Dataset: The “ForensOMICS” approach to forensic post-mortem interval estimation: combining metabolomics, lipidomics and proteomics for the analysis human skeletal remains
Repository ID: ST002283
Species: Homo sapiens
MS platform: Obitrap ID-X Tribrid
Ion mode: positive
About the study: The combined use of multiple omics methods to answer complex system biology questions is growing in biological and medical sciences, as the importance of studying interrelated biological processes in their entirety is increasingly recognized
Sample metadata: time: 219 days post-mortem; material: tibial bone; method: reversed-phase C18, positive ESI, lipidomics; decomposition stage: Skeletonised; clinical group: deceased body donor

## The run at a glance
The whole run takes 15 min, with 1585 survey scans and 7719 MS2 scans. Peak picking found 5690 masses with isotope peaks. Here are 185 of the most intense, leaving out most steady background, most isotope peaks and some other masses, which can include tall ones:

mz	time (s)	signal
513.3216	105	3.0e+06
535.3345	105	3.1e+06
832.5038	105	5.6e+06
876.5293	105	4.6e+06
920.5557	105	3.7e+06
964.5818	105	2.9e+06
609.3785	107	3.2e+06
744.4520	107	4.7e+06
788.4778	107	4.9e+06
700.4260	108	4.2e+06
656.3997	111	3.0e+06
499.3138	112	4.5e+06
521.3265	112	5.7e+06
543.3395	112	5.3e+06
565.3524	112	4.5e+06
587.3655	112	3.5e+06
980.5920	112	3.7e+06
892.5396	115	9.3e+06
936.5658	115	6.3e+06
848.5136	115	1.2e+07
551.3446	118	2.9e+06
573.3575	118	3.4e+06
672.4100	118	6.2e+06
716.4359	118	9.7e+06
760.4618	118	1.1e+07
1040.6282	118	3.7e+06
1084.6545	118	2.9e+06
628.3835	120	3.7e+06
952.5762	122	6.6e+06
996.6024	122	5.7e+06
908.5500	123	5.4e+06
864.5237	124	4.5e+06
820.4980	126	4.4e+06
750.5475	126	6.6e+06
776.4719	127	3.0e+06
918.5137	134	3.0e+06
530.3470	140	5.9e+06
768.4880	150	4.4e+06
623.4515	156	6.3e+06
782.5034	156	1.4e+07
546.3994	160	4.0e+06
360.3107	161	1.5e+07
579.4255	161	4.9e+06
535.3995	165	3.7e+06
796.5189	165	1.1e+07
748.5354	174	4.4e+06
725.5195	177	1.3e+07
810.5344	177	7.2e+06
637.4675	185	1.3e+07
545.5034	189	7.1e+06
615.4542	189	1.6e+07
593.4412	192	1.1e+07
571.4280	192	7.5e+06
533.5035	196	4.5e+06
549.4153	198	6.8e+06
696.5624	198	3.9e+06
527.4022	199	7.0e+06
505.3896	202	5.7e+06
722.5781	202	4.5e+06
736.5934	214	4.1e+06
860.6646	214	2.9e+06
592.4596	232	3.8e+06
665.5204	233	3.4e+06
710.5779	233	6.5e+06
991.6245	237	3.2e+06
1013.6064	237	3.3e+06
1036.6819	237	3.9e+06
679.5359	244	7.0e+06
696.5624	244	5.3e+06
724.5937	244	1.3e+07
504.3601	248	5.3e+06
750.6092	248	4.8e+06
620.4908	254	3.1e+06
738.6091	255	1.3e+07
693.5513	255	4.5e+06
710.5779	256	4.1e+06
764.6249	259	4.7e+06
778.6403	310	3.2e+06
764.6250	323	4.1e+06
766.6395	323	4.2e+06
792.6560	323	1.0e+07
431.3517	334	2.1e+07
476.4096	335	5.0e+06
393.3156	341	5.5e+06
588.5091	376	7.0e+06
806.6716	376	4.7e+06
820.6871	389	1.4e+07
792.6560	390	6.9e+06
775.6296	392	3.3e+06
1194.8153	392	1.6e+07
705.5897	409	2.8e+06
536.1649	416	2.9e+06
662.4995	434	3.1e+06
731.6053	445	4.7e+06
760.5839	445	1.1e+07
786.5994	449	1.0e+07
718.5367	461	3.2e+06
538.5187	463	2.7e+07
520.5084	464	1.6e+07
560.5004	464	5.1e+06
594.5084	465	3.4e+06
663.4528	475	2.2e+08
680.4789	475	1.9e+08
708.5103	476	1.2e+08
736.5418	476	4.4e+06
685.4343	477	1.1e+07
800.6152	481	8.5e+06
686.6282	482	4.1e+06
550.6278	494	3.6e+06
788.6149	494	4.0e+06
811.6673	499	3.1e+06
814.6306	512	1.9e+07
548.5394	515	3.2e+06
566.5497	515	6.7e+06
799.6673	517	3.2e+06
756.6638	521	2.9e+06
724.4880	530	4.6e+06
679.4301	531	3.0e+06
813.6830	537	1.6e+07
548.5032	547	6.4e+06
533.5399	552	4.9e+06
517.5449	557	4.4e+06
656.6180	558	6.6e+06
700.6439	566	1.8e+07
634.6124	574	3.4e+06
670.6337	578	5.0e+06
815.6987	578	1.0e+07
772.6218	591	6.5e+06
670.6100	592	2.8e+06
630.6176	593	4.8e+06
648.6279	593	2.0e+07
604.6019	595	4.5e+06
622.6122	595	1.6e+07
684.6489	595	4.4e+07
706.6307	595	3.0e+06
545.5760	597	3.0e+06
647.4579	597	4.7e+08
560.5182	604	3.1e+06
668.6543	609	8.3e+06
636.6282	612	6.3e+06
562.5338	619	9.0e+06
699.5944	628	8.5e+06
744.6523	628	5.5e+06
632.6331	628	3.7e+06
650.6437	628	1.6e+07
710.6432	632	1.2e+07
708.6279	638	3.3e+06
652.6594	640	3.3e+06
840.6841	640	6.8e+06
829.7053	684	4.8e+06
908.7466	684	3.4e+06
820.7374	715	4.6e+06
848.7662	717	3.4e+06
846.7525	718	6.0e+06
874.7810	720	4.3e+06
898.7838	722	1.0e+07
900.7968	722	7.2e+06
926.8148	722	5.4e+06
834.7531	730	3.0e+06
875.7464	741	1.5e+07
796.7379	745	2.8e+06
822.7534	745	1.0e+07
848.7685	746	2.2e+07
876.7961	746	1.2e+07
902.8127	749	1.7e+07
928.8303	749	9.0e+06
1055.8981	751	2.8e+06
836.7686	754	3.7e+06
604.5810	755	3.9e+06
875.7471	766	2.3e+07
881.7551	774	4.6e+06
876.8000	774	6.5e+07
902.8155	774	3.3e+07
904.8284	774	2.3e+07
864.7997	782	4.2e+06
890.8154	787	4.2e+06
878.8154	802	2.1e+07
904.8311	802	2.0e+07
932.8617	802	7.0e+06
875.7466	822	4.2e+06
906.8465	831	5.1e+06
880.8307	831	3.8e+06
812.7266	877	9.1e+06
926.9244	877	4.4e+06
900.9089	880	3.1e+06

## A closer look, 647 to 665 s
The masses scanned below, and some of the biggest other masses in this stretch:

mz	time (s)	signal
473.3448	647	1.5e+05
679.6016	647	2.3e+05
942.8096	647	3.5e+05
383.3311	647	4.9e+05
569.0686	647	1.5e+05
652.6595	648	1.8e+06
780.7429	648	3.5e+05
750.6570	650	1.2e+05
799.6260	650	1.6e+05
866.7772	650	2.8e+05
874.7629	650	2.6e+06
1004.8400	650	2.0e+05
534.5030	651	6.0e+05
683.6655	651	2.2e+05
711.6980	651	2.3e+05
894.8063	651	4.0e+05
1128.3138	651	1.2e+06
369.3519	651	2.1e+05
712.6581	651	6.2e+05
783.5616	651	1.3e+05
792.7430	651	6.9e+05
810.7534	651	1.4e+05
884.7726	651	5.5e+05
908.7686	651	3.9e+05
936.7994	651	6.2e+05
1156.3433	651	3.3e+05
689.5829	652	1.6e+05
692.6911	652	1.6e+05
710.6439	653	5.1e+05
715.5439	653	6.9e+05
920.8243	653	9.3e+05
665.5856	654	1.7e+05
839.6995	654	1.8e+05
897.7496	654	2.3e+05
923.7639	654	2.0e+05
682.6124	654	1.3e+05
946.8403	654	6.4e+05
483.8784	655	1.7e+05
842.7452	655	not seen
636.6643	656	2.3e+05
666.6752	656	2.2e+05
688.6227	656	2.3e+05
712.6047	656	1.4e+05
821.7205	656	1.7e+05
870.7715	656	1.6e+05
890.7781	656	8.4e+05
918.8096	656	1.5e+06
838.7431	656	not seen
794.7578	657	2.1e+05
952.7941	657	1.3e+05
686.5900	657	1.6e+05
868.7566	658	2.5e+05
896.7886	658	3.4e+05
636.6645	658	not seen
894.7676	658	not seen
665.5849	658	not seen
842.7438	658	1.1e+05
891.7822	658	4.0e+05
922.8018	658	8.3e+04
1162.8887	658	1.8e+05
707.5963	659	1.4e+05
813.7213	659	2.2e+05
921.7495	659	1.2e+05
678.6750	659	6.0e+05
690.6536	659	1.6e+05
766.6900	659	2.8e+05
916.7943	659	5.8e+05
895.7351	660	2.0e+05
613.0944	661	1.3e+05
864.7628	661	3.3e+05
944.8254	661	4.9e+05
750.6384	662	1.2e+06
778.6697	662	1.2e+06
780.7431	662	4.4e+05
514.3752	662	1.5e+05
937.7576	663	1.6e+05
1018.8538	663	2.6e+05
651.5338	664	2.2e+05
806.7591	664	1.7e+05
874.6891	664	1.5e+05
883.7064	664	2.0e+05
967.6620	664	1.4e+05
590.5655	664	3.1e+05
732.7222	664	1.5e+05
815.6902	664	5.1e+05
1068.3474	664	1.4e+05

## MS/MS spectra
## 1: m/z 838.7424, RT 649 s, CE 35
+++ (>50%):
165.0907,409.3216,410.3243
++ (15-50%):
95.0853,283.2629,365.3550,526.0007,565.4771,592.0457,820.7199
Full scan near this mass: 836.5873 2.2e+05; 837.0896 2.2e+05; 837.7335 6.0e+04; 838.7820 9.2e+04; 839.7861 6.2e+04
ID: Low-mass fragments fit 165.0907 C10H13O2+, 95.0853 C7H11+.

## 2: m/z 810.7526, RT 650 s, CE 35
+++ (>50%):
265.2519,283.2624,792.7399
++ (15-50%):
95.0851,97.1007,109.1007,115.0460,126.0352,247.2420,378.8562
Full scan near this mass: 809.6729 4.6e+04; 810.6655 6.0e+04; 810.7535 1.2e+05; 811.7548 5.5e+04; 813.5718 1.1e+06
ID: Ion formula C50H100NO6+; adduct and structure open. (p = 0.97). Class: Glycerolipids.
Peak formulas, by exact mass: m/z 792.7399 C50H98NO5+ (H2O lost); m/z 283.2624 C18H35O2+; m/z 265.2519 C18H33O+; m/z 247.2420 C18H31+; m/z 109.1007 C8H13+; m/z 97.1007 C7H13+; m/z 95.0851 C7H11+

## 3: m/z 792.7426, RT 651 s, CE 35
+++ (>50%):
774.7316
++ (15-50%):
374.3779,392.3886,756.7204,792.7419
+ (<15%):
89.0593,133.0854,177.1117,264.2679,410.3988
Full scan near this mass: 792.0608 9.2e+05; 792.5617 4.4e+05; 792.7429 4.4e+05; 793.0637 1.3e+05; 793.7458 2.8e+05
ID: Tentatively the lipid Cer 50:2;O4 (C50H97NO5, [M+H]+). (p = 0.65) The spectrum may be mixed.
Peak formulas, by exact mass: m/z 792.7419 precursor; m/z 774.7316 C50H96NO4+ (H2O lost); m/z 756.7204 C50H94NO3+ (2 H2O lost); m/z 410.3988 C26H52NO2+; m/z 392.3886 C26H50NO+; m/z 374.3779 C26H48N+; m/z 264.2679 C18H34N+

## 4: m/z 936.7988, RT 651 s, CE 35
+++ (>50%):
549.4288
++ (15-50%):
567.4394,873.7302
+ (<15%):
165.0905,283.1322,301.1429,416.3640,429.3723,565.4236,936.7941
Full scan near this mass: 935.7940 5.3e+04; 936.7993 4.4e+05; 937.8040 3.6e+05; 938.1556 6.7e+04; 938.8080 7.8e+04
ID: Tentative composition C60H106NO6+. (p = 0.69).
Peak formulas, by exact mass: m/z 936.7941 precursor; m/z 873.7302 C58H97O5+; m/z 567.4394 C37H59O4+; m/z 565.4236 C37H57O4+; m/z 549.4288 C37H57O3+; m/z 429.3723 C29H49O2+; m/z 301.1429 C18H21O4+; m/z 283.1322 C18H19O3+; m/z 165.0905 C10H13O2+

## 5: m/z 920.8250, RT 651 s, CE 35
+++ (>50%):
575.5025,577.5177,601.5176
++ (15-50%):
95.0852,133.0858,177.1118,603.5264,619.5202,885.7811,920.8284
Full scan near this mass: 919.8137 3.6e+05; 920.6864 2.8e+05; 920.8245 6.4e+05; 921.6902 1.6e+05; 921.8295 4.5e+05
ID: Tentative composition C57H110NO7+. The call may need more than this one scan.

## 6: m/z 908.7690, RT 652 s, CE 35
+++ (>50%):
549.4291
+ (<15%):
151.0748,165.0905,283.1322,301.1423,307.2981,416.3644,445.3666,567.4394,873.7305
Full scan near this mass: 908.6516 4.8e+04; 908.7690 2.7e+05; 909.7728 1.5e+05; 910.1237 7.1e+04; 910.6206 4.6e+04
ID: Tentative composition C58H102NO6+. (p = 0.84).
Peak formulas, by exact mass: m/z 873.7305 C58H97O5+ (H2O + NH3 lost); m/z 567.4394 C37H59O4+; m/z 549.4291 C37H57O3+; m/z 445.3666 C29H49O3+; m/z 307.2981 C21H39O+; m/z 301.1423 C18H21O4+; m/z 283.1322 C18H19O3+; m/z 165.0905 C10H13O2+; m/z 151.0748 C9H11O2+

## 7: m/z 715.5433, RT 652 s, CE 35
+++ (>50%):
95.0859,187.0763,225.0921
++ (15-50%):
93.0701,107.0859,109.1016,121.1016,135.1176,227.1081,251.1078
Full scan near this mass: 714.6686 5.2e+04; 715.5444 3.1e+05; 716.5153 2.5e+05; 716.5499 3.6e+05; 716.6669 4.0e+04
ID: Low-mass fragments fit 93.0701 C7H9+.

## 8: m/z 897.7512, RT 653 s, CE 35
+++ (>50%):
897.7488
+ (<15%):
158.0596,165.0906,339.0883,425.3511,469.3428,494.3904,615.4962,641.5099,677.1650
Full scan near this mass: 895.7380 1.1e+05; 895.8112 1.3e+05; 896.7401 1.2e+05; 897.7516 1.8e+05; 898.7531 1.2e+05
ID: Ion formula C55H102NaO7+; adduct and structure open. This scan alone may not settle the call.

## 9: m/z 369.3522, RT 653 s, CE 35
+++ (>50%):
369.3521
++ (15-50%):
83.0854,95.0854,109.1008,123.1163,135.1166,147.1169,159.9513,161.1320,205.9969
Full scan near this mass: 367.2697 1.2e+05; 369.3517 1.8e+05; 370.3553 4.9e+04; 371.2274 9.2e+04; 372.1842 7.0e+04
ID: Ion formula C27H45+; adduct and structure open. (p = 1.00). Class: Steroids and steroid derivatives. May be an in-source fragment.
Peak formulas, by exact mass: m/z 369.3521 precursor; m/z 161.1320 C12H17+; m/z 147.1169 C11H15+; m/z 135.1166 C10H15+; m/z 123.1163 C9H15+; m/z 109.1008 C8H13+; m/z 95.0854 C7H11+; m/z 83.0854 C6H11+

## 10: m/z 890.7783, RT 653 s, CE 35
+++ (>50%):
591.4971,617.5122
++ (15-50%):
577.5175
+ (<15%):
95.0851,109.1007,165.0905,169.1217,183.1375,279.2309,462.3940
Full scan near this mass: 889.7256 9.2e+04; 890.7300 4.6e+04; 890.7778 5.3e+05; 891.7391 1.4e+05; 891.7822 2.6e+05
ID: Ion C55H104NO7+, likely [M+NH4]+ of C55H100O7; structure open. (p = 0.96). Class: Glycerolipids.
Peak formulas, by exact mass: m/z 617.5122 C39H69O5+; m/z 591.4971 C37H67O5+; m/z 577.5175 C37H69O4+; m/z 462.3940 C29H52NO3+; m/z 279.2309 C18H31O2+; m/z 183.1375 C11H19O2+; m/z 169.1217 C10H17O2+; m/z 165.0905 C10H13O2+; m/z 109.1007 C8H13+; m/z 95.0851 C7H11+

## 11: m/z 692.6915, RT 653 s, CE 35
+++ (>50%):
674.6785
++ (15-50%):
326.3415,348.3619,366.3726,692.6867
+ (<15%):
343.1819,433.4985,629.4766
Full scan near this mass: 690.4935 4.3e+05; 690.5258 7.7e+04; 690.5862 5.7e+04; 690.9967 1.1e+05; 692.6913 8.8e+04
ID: Ion formula C45H90NO3+; adduct and structure open. (p = 0.95). Class: Sphingolipids.
Peak formulas, by exact mass: m/z 692.6867 precursor; m/z 674.6785 C45H88NO2+ (H2O lost); m/z 366.3726 C24H48NO+; m/z 348.3619 C24H46N+; m/z 326.3415 C21H44NO+

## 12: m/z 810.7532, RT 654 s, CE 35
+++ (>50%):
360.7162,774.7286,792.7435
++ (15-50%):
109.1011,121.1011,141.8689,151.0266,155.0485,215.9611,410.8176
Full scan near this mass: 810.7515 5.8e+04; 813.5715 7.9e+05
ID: Ion formula C50H100NO6+; adduct and structure open. (p = 0.94).
Peak formulas, by exact mass: m/z 792.7435 C50H98NO5+ (H2O lost); m/z 774.7286 C50H96NO4+ (2 H2O lost); m/z 155.0485 C11H7O+; m/z 121.1011 C9H13+; m/z 109.1011 C8H13+

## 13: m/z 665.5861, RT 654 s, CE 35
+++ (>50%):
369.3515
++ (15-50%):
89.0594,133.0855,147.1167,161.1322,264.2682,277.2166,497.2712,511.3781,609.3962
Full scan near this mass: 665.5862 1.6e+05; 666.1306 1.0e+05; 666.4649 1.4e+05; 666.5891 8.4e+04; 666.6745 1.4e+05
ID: Likely the lipid CE 18:2;O (C45H76O3, [M+H]+). (p = 0.74) The spectrum may be mixed.
Peak formulas, by exact mass: m/z 369.3515 C27H45+; m/z 161.1322 C12H17+; m/z 147.1167 C11H15+

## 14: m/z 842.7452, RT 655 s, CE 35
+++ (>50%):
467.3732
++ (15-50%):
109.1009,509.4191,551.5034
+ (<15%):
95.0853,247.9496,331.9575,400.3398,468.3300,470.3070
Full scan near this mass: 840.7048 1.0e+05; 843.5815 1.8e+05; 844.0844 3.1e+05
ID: Low-mass fragments fit 109.1009 C8H13+, 95.0853 C7H11+.

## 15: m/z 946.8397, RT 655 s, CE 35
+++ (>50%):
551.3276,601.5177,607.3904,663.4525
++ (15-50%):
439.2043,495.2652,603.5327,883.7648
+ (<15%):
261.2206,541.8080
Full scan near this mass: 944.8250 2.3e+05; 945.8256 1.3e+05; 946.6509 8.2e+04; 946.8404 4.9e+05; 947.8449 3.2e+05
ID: Tentative composition C59H112NO7+. This scan alone may not settle the call. Much of the strong signal is not assigned to this ion.

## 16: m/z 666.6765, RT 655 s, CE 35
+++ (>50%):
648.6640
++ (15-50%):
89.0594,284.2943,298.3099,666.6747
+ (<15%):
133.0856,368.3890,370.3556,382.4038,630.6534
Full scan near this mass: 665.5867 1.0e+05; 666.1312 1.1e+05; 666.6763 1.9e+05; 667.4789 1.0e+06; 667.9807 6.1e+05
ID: Ion C43H88NO3+, likely [M+H]+ of C43H87NO3; structure open. (p = 0.99). Class: Sphingolipids.
Peak formulas, by exact mass: m/z 666.6747 precursor; m/z 648.6640 C43H86NO2+ (H2O lost); m/z 630.6534 C43H84NO+ (2 H2O lost); m/z 382.4038 C25H52NO+; m/z 298.3099 C19H40NO+; m/z 284.2943 C18H38NO+

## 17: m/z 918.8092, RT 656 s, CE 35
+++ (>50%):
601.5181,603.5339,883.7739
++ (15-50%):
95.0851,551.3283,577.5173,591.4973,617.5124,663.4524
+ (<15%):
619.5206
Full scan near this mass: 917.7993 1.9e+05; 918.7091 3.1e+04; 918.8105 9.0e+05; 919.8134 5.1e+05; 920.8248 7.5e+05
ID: Ion C57H108NO7+, likely [M+NH4]+ of C57H104O7; structure open. (p = 0.92). Class: Glycerolipids.
Peak formulas, by exact mass: m/z 883.7739 C57H103O6+ (H2O + NH3 lost); m/z 617.5124 C39H69O5+; m/z 603.5339 C39H71O4+; m/z 601.5181 C39H69O4+; m/z 591.4973 C37H67O5+; m/z 577.5173 C37H69O4+; m/z 95.0851 C7H11+

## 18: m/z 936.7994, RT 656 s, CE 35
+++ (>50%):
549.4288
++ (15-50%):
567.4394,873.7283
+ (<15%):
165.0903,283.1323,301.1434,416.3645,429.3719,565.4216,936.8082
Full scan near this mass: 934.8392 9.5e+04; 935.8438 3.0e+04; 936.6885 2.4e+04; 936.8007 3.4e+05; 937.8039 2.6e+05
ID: Tentative composition C60H106NO6+. (p = 0.69).
Peak formulas, by exact mass: m/z 936.8082 precursor; m/z 873.7283 C58H97O5+; m/z 567.4394 C37H59O4+; m/z 565.4216 C37H57O4+; m/z 549.4288 C37H57O3+; m/z 429.3719 C29H49O2+; m/z 301.1434 C18H21O4+; m/z 283.1323 C18H19O3+; m/z 165.0903 C10H13O2+

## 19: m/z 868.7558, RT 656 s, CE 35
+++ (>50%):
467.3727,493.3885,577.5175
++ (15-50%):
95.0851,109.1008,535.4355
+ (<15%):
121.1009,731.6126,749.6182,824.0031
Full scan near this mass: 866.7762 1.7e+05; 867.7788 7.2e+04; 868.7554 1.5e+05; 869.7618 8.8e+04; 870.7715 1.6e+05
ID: Low-mass fragments fit 121.1009 C9H13+, 109.1008 C8H13+, 95.0851 C7H11+.

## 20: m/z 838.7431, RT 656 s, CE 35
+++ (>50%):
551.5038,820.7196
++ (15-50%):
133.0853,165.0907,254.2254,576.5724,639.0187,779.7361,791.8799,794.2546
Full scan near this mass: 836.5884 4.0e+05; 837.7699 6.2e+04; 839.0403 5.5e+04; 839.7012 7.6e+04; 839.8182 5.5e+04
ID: Low-mass fragments fit 165.0907 C10H13O2+.

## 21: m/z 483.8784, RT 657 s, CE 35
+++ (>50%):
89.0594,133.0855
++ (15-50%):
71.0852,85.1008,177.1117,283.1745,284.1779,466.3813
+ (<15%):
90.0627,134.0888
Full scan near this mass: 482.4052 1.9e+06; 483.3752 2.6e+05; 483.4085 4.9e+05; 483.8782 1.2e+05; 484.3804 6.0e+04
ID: Low-mass fragments fit 89.0594 C4H9O2+, 85.1008 C6H13+, 71.0852 C5H11+. Possible markers: 89.0594 (polyethylene glycol unit). The spectrum may be mixed.

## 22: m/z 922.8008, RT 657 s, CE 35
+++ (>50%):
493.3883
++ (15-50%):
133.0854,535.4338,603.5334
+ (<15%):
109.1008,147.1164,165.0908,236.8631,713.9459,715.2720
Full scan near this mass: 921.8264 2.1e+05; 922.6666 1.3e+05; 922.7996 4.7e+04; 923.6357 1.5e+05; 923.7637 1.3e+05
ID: Low-mass fragments fit 165.0908 C10H13O2+, 147.1164 C11H15+, 109.1008 C8H13+. The spectrum may be mixed.

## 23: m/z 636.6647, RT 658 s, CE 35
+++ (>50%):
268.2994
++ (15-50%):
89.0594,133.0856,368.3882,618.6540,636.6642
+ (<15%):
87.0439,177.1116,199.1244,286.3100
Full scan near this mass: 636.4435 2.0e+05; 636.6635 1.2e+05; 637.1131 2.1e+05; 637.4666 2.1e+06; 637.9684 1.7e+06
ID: Ion C42H86NO2+, likely [M+H]+ of C42H85NO2; structure open. (p = 0.72) The spectrum may be mixed.
Peak formulas, by exact mass: m/z 636.6642 precursor; m/z 618.6540 C42H84NO+ (H2O lost); m/z 368.3882 C24H50NO+; m/z 286.3100 C18H40NO+; m/z 268.2994 C18H38N+; m/z 87.0439 C4H7O2+

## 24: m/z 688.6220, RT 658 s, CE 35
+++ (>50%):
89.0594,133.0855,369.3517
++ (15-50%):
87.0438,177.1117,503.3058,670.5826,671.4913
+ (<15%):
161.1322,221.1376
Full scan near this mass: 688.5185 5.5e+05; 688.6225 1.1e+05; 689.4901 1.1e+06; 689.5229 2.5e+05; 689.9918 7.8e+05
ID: Low-mass fragments fit 161.1322 C12H17+, 89.0594 C4H9O2+, 87.0438 C4H7O2+. Possible markers: 89.0594 (polyethylene glycol unit). The spectrum may be mixed.

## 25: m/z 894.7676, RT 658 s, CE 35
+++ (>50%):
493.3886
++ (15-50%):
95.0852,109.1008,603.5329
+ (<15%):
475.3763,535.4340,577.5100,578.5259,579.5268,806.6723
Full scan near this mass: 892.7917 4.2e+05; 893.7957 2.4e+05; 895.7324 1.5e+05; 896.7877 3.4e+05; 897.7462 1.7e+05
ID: Low-mass fragments fit 109.1008 C8H13+, 95.0852 C7H11+.

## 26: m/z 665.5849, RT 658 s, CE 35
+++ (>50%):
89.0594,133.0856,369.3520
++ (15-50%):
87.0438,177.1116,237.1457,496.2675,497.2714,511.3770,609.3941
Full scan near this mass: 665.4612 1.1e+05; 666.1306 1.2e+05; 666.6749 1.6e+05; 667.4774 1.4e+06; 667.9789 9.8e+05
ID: Tentative composition C45H77O3+. This scan alone may not settle the call. Much of the strong signal is not assigned to this ion.

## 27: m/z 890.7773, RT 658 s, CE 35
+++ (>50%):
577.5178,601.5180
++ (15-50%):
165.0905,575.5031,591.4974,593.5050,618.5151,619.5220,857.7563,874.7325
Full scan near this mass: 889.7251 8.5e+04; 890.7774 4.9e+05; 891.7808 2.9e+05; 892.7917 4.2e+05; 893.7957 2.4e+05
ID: Tentative composition C55H104NO7+.
Peak formulas, by exact mass: m/z 601.5180 C39H69O4+; m/z 591.4974 C37H67O5+; m/z 577.5178 C37H69O4+; m/z 575.5031 C37H67O4+; m/z 165.0905 C10H13O2+

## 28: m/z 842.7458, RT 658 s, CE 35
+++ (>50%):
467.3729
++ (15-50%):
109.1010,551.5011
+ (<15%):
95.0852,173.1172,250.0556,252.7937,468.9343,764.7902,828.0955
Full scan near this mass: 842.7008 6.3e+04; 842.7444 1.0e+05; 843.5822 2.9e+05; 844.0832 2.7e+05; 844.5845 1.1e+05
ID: Low-mass fragments fit 173.1172 C9H17O3+, 109.1010 C8H13+, 95.0852 C7H11+.

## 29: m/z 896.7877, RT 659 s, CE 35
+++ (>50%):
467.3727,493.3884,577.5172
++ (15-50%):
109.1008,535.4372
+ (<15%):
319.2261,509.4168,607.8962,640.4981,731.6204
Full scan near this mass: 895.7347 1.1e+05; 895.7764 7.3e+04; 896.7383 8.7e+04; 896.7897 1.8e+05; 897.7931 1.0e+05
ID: Low-mass fragments fit 109.1008 C8H13+.

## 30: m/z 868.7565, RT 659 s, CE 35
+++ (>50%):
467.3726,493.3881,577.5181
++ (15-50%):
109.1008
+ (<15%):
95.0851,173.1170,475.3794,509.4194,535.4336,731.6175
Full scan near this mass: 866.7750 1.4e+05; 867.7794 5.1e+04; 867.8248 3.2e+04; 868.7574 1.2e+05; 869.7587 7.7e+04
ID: Low-mass fragments fit 173.1170 C9H17O3+, 109.1008 C8H13+, 95.0851 C7H11+.

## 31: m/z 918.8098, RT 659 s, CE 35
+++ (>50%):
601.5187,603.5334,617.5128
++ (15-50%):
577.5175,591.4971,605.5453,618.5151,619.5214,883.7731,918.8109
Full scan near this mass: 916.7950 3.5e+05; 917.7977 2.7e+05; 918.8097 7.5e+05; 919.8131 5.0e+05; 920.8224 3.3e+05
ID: Tentative composition C57H108NO7+.
Peak formulas, by exact mass: m/z 918.8109 precursor; m/z 883.7731 C57H103O6+ (H2O + NH3 lost); m/z 617.5128 C39H69O5+; m/z 603.5334 C39H71O4+; m/z 601.5187 C39H69O4+; m/z 591.4971 C37H67O5+; m/z 577.5175 C37H69O4+

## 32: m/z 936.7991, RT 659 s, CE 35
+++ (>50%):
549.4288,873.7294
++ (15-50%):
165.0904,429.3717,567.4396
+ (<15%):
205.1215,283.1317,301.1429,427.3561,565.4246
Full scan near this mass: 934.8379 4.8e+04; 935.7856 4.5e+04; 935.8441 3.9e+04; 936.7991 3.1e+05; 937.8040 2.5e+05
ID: Tentative composition C60H106NO6+. (p = 0.69).
Peak formulas, by exact mass: m/z 873.7294 C58H97O5+; m/z 567.4396 C37H59O4+; m/z 565.4246 C37H57O4+; m/z 549.4288 C37H57O3+; m/z 429.3717 C29H49O2+; m/z 427.3561 C29H47O2+; m/z 301.1429 C18H21O4+; m/z 283.1317 C18H19O3+; m/z 205.1215 C13H17O2+; m/z 165.0904 C10H13O2+

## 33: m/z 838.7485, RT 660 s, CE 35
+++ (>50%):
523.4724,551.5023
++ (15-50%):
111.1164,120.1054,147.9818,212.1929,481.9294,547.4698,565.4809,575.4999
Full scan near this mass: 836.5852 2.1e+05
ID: Tentative composition C51H100NO7+. (p = 0.77).
Peak formulas, by exact mass: m/z 565.4809 C35H65O5+; m/z 551.5023 C35H67O4+; m/z 523.4724 C33H63O4+; m/z 111.1164 C8H15+

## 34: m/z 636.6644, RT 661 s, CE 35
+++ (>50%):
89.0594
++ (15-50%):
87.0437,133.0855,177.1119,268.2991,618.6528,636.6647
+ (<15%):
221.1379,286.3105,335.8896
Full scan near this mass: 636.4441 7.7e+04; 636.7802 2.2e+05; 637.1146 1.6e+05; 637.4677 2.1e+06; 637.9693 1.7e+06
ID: Tentative composition C42H86NO2+. (p = 0.79).
Peak formulas, by exact mass: m/z 636.6647 precursor; m/z 618.6528 C42H84NO+ (H2O lost); m/z 286.3105 C18H40NO+; m/z 268.2991 C18H38N+; m/z 87.0437 C4H7O2+

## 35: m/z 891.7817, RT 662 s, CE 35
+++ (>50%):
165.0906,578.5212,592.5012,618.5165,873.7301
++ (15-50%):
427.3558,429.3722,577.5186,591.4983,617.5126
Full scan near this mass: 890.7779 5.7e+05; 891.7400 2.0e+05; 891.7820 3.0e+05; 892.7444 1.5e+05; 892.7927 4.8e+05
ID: Tentative composition C55H104NO7+.

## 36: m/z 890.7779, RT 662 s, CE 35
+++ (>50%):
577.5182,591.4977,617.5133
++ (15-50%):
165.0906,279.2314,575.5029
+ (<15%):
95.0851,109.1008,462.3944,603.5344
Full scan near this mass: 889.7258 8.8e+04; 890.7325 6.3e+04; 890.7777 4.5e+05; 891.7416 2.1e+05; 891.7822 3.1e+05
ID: [M+NH4]+ of C55H100O7. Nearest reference: TG 52:3;O; the fit is partial. Belongs to triacylglycerol.
Peak formulas, by exact mass: m/z 617.5133 C39H69O5+; m/z 603.5344 C39H71O4+; m/z 591.4977 C37H67O5+; m/z 577.5182 C37H69O4+; m/z 575.5029 C37H67O4+; m/z 279.2314 C18H31O2+; m/z 109.1008 C8H13+; m/z 95.0851 C7H11+

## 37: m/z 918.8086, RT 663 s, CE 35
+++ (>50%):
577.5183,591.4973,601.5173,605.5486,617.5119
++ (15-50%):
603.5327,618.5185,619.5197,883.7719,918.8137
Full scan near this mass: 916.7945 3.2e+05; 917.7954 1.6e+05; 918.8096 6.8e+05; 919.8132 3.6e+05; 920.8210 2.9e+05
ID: Tentative composition C57H108NO7+.
Peak formulas, by exact mass: m/z 918.8137 precursor; m/z 883.7719 C57H103O6+ (H2O + NH3 lost); m/z 618.5185 C39H70O5+•; m/z 617.5119 C39H69O5+; m/z 605.5486 C39H73O4+; m/z 603.5327 C39H71O4+; m/z 601.5173 C39H69O4+; m/z 591.4973 C37H67O5+; m/z 577.5183 C37H69O4+

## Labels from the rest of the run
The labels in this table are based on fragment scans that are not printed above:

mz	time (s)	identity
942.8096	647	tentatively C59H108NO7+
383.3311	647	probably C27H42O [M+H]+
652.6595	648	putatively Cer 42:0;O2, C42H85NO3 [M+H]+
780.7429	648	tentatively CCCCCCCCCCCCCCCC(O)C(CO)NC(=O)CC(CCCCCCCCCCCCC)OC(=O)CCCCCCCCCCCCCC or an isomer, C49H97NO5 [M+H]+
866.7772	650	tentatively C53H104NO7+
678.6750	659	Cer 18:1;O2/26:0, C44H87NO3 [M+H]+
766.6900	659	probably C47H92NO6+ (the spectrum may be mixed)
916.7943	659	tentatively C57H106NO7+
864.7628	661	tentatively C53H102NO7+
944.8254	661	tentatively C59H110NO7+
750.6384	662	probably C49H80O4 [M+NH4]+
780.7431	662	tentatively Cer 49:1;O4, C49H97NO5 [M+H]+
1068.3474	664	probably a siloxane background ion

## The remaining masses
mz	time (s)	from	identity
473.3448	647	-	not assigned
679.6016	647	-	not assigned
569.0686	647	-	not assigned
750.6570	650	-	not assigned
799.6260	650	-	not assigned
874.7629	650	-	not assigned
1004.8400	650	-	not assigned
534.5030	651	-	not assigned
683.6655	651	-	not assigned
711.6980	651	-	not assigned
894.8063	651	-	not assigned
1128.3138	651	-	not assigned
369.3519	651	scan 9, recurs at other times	C27H45+ (perhaps background, or a peak's tail)
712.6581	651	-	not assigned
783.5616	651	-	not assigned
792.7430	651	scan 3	tentatively Cer 50:2;O4, C50H97NO5 [M+H]+ (the spectrum may be mixed)
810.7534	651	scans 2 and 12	C50H100NO6+
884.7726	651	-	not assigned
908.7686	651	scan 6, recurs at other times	tentatively C58H102NO6+ (perhaps background, or a peak's tail)
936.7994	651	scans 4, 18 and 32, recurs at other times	tentatively C60H106NO6+ (perhaps background, or a peak's tail)
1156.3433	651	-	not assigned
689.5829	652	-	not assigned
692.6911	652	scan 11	C45H90NO3+
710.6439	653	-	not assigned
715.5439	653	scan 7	not assigned
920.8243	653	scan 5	tentatively C57H110NO7+
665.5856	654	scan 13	likely CE 18:2;O, C45H76O3 [M+H]+ (the spectrum may be mixed)
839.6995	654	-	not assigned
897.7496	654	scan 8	probably C55H102NaO7+
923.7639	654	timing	probably [M+Na]+ of the molecule that gives 918.8096 (C57H104O7)
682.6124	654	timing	probably [M+NH4]+ of the molecule that gives 665.5856 (likely CE 18:2;O)
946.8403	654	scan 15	tentatively C59H112NO7+ (the spectrum may be mixed)
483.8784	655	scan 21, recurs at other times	not assigned (perhaps background, or a peak's tail)
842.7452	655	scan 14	not assigned
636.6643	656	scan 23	probably C42H85NO2 [M+H]+ (the spectrum may be mixed)
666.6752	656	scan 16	probably C43H87NO3 [M+H]+
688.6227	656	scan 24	not assigned
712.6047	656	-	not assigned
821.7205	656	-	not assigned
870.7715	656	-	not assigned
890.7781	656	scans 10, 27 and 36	tentatively TG 52:3;O or an isomer, C55H100O7 [M+NH4]+
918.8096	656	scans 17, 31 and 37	probably C57H104O7 [M+NH4]+
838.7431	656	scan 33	tentatively C51H100NO7+ (not in the survey scan, so doubtful)
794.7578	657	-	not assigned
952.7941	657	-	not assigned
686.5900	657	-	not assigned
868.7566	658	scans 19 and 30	not assigned
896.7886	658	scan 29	not assigned
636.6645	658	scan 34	tentatively C42H86NO2+ (not in the survey scan, so doubtful)
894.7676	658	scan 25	not assigned
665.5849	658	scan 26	tentatively C45H77O3+ (the spectrum may be mixed) (not in the survey scan, so doubtful)
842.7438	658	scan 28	not assigned
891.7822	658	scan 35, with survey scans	probably an isotope peak of 890.7781
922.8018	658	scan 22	not assigned
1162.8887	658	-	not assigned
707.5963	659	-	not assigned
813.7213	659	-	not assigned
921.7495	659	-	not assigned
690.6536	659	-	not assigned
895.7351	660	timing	probably [M+Na]+ of the molecule that gives 890.7781 (tentatively TG 52:3;O or an isomer)
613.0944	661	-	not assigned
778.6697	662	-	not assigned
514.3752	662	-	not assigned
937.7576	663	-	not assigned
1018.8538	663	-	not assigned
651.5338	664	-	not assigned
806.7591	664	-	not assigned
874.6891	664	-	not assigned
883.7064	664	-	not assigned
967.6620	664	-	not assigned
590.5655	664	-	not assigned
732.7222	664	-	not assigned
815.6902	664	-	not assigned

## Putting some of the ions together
- At 654 s, 2 masses probably come from one molecule, likely CE 18:2;O (C45H76O3): 665.5856 [M+H]+ and 682.6124 [M+NH4]+.
- At 656 s, 2 masses probably come from one molecule, tentatively TG 52:3;O or an isomer (C55H100O7): 890.7781 [M+NH4]+ and 895.7351 [M+Na]+.
- At 656 s, 2 masses probably come from one molecule, C57H104O7: 918.8096 [M+NH4]+ and 923.7639 [M+Na]+.